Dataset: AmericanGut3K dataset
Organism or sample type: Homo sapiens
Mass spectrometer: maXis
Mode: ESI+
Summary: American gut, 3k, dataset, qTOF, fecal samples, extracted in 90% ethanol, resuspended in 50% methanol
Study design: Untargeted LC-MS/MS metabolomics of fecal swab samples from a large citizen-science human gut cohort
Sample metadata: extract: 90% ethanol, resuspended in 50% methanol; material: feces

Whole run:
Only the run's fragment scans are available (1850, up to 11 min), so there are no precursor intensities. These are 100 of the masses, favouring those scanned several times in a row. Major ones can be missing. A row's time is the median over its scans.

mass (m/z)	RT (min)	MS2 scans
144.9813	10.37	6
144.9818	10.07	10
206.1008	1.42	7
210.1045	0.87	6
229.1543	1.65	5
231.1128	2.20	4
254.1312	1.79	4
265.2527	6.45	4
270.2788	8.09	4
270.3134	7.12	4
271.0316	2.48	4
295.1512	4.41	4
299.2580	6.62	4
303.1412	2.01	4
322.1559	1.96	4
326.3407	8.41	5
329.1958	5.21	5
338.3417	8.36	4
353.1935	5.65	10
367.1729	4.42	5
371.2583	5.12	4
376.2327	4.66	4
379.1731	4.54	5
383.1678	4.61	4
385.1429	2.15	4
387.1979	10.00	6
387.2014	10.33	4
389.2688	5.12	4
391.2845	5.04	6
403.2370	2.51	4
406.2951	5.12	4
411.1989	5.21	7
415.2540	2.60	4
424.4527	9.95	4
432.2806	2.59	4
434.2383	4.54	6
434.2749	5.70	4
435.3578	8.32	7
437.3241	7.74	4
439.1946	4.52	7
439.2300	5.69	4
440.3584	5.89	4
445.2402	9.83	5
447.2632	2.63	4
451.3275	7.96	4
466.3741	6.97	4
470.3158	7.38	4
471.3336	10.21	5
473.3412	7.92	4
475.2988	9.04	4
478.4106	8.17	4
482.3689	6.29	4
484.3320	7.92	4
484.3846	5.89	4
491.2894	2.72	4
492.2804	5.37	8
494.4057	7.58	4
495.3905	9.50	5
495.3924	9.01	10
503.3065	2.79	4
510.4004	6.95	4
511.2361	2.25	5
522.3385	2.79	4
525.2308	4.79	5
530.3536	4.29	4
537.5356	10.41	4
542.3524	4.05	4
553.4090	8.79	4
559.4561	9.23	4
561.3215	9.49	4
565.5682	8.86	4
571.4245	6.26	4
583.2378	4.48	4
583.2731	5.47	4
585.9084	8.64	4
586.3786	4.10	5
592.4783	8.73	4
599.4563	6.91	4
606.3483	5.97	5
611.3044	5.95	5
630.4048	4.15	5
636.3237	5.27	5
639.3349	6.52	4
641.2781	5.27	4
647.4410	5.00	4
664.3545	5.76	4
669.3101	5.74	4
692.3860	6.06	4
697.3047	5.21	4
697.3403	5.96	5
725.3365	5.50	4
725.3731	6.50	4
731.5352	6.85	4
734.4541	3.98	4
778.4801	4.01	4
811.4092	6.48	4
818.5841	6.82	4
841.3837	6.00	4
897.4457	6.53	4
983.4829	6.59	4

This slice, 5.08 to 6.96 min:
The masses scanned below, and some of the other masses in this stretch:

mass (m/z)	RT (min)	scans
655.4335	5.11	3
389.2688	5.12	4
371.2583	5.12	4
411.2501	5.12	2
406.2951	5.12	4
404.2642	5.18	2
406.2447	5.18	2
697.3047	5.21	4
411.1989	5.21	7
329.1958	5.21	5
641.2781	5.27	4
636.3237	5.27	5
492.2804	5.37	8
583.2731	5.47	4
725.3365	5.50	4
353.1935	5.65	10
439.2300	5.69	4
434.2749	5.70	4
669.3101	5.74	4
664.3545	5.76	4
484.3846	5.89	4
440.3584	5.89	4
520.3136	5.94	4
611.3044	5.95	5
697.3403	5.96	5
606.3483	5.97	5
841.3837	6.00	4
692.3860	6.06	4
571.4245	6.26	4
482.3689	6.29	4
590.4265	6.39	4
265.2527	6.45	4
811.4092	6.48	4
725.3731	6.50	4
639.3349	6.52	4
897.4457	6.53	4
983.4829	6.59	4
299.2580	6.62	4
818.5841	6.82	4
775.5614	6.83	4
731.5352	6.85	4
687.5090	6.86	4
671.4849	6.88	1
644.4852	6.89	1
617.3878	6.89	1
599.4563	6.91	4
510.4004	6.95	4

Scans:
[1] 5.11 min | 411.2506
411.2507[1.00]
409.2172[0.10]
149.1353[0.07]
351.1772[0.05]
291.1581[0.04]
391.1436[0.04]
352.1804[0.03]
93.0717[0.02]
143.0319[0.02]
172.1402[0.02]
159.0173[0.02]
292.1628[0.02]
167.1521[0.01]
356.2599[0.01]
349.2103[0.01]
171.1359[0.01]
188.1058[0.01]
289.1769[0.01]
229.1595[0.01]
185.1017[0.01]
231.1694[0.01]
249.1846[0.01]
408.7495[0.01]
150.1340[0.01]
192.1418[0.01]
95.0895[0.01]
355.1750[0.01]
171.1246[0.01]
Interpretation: Best ion formula, uncertain: C24H36NaO4+. A better scan would help confirm this.

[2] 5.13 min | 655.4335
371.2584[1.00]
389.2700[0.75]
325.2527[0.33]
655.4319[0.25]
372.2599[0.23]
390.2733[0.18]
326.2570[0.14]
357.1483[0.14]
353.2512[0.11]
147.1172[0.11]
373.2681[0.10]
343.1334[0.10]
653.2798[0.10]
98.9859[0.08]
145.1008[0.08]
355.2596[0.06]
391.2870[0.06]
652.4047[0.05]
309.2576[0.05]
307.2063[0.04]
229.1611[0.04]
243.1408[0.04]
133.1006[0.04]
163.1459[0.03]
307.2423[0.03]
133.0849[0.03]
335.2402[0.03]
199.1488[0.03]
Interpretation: Fragments with one fitting formula: 147.1172 C11H15+, 145.1008 C11H13+. No confident formula. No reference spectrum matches.

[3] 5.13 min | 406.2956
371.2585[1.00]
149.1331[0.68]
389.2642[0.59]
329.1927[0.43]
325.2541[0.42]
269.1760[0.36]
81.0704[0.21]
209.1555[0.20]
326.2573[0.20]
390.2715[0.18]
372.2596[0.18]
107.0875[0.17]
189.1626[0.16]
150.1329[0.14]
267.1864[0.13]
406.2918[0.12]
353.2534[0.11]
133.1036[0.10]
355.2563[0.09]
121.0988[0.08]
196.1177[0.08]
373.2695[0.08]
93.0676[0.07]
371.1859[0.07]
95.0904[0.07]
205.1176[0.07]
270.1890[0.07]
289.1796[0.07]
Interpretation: Ion formula C24H40NO4+; adduct and structure open. A better scan would help confirm this.

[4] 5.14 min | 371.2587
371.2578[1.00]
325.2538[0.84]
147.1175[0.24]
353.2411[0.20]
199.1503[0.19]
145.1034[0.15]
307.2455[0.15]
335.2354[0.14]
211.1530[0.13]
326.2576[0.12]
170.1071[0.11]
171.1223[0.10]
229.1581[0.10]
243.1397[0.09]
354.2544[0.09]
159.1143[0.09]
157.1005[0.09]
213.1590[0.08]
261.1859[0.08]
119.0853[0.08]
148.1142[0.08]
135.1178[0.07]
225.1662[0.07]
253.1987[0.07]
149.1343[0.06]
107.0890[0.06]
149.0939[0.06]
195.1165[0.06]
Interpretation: Best ion formula, uncertain: C24H35O3+. A better scan would help confirm this.
Peak formulas, by exact mass: 119.0853 C9H11+; 147.1175 C11H15+; 157.1005 C12H13+; 195.1165 C15H15+ loss of C9H20O3; 229.1581 C16H21O+ loss of C8H14O2; 261.1859 C17H25O2+ loss of C7H10O; 325.2538 C23H33O+ loss of CH2O2; 335.2354 C24H31O+ loss of 2 H2O; 354.2544 C24H34O2+•; 371.2578 precursor

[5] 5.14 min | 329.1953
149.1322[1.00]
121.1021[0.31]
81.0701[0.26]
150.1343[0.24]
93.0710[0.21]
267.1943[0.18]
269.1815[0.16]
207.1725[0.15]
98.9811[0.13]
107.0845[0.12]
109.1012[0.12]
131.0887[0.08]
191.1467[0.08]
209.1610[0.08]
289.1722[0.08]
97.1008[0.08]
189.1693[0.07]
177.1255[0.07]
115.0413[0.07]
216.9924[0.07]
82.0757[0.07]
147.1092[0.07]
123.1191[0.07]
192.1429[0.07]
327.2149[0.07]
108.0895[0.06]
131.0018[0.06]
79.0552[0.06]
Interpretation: Best ion formula, uncertain: C17H29O6+.
Peak formulas, by exact mass: 81.0701 C6H9+; 97.1008 C7H13+; 107.0845 C8H11+; 109.1012 C8H13+; 149.1322 C11H17+ loss of C6H12O6; 267.1943 C16H27O3+ loss of CH2O3
Chance of each structure for C17H28O6 [M+H]+: 2-(1-adamantylmethoxy)-6-(hydroxymethyl)oxane-3,4,5-triol, OCC1OC(OCC23CC4CC(CC(C4)C2)C3)C(O)C(O)C1O: 0.14; other: 0.86

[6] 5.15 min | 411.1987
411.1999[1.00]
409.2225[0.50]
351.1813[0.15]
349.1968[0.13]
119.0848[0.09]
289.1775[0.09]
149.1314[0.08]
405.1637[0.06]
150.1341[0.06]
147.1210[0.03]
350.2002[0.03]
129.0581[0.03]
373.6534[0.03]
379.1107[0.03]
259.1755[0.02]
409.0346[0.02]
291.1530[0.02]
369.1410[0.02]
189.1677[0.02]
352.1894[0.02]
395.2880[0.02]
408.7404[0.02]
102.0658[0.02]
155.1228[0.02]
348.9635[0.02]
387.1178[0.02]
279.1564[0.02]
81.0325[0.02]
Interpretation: Best ion formula, uncertain: C19H32NaO8+.

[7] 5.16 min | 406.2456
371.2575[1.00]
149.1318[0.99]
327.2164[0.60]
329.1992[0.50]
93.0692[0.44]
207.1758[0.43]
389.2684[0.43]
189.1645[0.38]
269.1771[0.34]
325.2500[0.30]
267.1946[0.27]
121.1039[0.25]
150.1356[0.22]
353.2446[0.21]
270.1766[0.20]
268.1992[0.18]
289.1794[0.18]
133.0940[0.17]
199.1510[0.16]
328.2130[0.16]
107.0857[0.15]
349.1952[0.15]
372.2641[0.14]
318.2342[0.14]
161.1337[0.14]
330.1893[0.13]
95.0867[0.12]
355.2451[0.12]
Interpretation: Best ion formula, uncertain: C19H36NO8+.

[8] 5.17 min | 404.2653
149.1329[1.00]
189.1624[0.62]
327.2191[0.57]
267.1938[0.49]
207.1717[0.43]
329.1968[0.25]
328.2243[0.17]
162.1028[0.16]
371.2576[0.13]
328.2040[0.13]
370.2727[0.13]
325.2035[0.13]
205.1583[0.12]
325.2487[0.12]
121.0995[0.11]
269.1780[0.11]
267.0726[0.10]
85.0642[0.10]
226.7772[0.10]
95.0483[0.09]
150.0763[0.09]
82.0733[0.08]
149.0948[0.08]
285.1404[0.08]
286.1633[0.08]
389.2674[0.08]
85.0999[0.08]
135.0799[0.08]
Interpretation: Ion C20H38NO7+, likely [M+NH4]+ of C20H34O7; structure open. A better scan would help confirm this.
Peak formulas, by exact mass: 85.0642 C5H9O+; 85.0999 C6H13+; 95.0483 C6H7O+; 135.0799 C9H11O+; 149.0948 C10H13O+; 149.1329 C11H17+; 150.0763 C5H12NO4+; 162.1028 C11H14O+•; 189.1624 C14H21+; 205.1583 C14H21O+; 267.1938 C16H27O3+ loss of C4H11NO4; 269.1780 C18H23NO+•; 286.1633 C14H24NO5+ loss of C6H14O2; 329.1968 C17H29O6+ loss of C3H9NO

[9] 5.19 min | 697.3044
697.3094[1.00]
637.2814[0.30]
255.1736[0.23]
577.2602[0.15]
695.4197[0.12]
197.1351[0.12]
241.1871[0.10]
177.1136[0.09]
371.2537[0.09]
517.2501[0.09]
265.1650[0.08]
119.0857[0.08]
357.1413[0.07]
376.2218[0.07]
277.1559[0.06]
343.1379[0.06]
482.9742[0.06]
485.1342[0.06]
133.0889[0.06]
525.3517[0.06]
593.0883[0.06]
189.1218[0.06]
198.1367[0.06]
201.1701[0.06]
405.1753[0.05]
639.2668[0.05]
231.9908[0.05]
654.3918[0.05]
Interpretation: Losses from the precursor: C2H4O2 to 637.2814. Fragments with one fitting formula: 119.0857 C9H11+. No confident formula. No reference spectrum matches.

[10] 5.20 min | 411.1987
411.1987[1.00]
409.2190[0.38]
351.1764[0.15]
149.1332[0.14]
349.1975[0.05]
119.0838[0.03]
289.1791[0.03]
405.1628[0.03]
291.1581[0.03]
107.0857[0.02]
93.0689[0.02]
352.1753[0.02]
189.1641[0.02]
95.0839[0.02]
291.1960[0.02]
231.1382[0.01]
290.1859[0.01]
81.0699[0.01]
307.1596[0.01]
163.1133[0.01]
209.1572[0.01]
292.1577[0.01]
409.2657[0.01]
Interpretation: Ion C19H32NaO8+, likely [M+Na]+ of C19H32O8; structure open.

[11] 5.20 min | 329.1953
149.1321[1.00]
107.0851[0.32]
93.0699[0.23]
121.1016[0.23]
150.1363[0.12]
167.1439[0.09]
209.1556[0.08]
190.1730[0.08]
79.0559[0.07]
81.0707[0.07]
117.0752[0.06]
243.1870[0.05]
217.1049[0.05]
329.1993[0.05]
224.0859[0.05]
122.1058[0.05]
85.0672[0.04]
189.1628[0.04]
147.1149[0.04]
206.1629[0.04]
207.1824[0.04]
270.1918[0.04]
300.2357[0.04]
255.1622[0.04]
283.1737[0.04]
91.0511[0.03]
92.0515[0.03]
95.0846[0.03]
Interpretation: Ion C17H29O6+, likely [M+H]+ of C17H28O6; structure open. A better scan would help confirm this.
Peak formulas, by exact mass: 81.0707 C6H9+; 93.0699 C7H9+; 107.0851 C8H11+; 121.1016 C9H13+; 149.1321 C11H17+ loss of C6H12O6; 189.1628 C14H21+ loss of C3H8O6

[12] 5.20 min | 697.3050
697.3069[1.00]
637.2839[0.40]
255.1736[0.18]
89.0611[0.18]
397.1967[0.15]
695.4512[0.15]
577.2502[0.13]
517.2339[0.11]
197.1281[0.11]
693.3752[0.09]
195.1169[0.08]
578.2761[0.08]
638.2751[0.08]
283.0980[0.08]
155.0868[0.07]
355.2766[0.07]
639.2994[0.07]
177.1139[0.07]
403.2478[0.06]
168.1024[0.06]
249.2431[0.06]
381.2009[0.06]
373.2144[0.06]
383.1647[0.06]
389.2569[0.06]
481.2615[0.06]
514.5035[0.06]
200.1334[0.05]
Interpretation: Best ion formula, uncertain: C32H50NaO15+. A better scan would help confirm this.

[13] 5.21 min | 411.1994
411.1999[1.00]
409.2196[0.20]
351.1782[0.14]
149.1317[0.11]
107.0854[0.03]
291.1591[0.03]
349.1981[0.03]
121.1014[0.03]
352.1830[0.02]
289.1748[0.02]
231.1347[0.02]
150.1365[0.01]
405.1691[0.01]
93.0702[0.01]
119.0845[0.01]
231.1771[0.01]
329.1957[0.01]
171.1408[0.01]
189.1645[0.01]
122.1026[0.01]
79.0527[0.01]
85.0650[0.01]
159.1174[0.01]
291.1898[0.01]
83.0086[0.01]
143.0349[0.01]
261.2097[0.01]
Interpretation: Ion C19H32NaO8+, likely [M+Na]+ of C19H32O8; structure open. Likely class: Carboxylic acids and derivatives.
Peak formulas, by exact mass: 93.0702 C7H9+; 107.0854 C8H11+; 119.0845 C9H11+; 121.1014 C9H13+; 149.1317 C11H17+; 189.1645 C14H21+; 231.1347 C13H20NaO2+ loss of C6H12O6; 291.1591 C17H23O4+; 329.1957 C17H29O6+ loss of C2H3NaO2; 349.1981 C18H30NaO5+ loss of CH2O3; 351.1782 C17H28NaO6+ loss of C2H4O2; 411.1999 precursor

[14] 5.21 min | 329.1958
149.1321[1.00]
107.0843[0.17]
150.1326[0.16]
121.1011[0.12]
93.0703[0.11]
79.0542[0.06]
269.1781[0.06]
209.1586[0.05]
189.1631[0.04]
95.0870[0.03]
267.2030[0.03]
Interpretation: Ion C17H29O6+, likely [M+H]+ of C17H28O6; structure open. Likely class: Carboxylic acids and derivatives.
Peak formulas, by exact mass: 79.0542 C6H7+; 93.0703 C7H9+; 107.0843 C8H11+; 121.1011 C9H13+; 149.1321 C11H17+ loss of C6H12O6; 189.1631 C14H21+ loss of C3H8O6

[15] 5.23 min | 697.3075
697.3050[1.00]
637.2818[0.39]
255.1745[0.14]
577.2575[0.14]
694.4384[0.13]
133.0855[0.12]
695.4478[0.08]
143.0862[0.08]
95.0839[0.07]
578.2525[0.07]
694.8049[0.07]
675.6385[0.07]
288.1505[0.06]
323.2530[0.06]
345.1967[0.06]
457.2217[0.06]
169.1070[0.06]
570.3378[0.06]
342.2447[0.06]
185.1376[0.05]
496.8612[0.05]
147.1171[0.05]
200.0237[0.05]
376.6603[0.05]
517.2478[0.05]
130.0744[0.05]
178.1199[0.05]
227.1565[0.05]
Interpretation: Best ion formula, uncertain: C32H50NaO15+. A better scan would help confirm this.
Peak formulas, by exact mass: 143.0862 C11H11+; 147.1171 C11H15+; 255.1745 C18H23O+; 288.1505 C21H20O+•; 323.2530 C18H36NaO3+; 517.2478 C21H41O14+ loss of C11H9NaO; 577.2575 C28H42NaO11+ loss of C4H8O4; 637.2818 C30H46NaO13+ loss of C2H4O2; 697.3050 precursor

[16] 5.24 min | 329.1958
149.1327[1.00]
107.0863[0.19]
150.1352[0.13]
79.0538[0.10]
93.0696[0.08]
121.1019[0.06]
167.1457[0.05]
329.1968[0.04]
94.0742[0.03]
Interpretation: Ion C17H29O6+, likely [M+H]+ of C17H28O6; structure open. Likely class: Carboxylic acids and derivatives.
Peak formulas, by exact mass: 79.0538 C6H7+; 93.0696 C7H9+; 107.0863 C8H11+; 121.1019 C9H13+; 149.1327 C11H17+ loss of C6H12O6; 329.1968 precursor

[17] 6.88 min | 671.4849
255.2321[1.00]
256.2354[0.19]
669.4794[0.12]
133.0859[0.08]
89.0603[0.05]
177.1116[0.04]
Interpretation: Best ion formula, uncertain: C36H72KO8+.
Peak formulas, by exact mass: 255.2321 C16H31O2+
Chance of each structure for C36H72O8 [M+K]+: CCCCCCCCCCCCCC(=O)OCCOCCOCCOCCOCCOCCOCCCCCCCCCC (in silico): 0.17; other: 0.83

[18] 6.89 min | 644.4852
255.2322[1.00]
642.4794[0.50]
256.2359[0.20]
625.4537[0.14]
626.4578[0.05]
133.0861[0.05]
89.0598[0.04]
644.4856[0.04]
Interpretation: Best ion formula, uncertain: C34H71KNO7+. Another ion of the same compound would help confirm this.
Peak formulas, by exact mass: 255.2322 C16H31O2+

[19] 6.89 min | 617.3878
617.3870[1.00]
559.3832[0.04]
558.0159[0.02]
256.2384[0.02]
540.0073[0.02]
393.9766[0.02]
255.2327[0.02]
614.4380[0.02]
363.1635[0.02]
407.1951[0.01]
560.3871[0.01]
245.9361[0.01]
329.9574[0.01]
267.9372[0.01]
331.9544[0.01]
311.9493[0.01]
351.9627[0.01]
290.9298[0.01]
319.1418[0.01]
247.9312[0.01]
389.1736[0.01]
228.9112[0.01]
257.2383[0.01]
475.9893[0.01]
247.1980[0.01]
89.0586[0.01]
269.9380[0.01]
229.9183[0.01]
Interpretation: Ion C30H58NaO11+, likely [M+Na]+ of C30H58O11; structure open.

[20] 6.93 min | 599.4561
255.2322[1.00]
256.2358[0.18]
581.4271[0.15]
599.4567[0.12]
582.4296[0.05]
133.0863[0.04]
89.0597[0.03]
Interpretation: Best ion formula, uncertain: C31H65O10+. What was isolated is the M+2 isotope of that ion.

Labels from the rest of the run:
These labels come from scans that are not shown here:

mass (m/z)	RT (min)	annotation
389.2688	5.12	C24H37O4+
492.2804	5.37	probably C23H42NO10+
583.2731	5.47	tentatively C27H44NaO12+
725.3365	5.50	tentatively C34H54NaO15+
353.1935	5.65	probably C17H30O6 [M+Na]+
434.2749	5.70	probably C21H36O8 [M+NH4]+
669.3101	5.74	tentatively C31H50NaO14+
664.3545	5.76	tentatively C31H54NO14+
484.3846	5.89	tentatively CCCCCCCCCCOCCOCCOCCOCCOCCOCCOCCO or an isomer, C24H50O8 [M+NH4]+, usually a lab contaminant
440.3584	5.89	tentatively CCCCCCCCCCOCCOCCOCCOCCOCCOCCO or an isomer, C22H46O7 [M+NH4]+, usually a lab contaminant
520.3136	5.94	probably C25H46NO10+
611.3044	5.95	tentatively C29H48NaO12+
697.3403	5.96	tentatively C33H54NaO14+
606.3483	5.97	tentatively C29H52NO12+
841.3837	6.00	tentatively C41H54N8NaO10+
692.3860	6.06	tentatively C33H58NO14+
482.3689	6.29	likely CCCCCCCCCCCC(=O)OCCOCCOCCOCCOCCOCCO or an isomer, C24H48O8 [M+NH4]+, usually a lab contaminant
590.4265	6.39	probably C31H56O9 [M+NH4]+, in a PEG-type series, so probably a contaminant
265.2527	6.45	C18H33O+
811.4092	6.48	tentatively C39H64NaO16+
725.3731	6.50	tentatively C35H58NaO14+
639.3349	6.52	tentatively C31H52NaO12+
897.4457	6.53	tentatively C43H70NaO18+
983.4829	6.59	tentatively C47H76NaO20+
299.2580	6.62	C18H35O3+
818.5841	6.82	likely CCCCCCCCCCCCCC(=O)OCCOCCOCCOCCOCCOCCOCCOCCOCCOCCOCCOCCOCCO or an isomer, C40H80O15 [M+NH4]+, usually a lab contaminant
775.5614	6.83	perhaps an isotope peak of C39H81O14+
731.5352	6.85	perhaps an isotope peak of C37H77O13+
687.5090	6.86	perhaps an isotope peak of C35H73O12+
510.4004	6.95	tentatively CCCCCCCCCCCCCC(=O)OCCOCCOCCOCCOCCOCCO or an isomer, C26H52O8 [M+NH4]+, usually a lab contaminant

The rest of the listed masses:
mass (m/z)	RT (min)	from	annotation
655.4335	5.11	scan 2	no label
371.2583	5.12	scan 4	tentatively C24H35O3+
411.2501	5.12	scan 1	tentatively C24H36NaO4+
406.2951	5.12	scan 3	probably C24H40NO4+
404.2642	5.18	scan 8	probably C20H34O7 [M+NH4]+
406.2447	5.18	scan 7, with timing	probably [M+NH4]+ of the molecule that gives 411.1989 (C19H32O8)
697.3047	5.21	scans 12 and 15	tentatively C32H50NaO15+
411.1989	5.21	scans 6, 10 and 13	probably C19H32O8 [M+Na]+
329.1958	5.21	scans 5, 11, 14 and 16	probably C17H28O6 [M+H]+
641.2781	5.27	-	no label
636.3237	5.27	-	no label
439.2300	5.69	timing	probably [M+Na]+ of the molecule that gives 434.2749 (C21H36O8)
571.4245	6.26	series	probably an ethoxylated polymer, one of a series 44.026 Da apart in neutral mass
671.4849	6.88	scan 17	tentatively C36H72KO8+
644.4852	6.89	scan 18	tentatively C34H71KNO7+
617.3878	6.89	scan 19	probably C30H58O11 [M+Na]+
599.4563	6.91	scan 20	perhaps an isotope peak of C31H65O10+

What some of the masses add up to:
- At 5.21 min, 2 masses probably come from one molecule, C19H32O8: 411.1989 [M+Na]+ and 406.2447 [M+NH4]+.
- At 5.70 min, 2 masses probably come from one molecule, C21H36O8: 434.2749 [M+NH4]+ and 439.2300 [M+Na]+.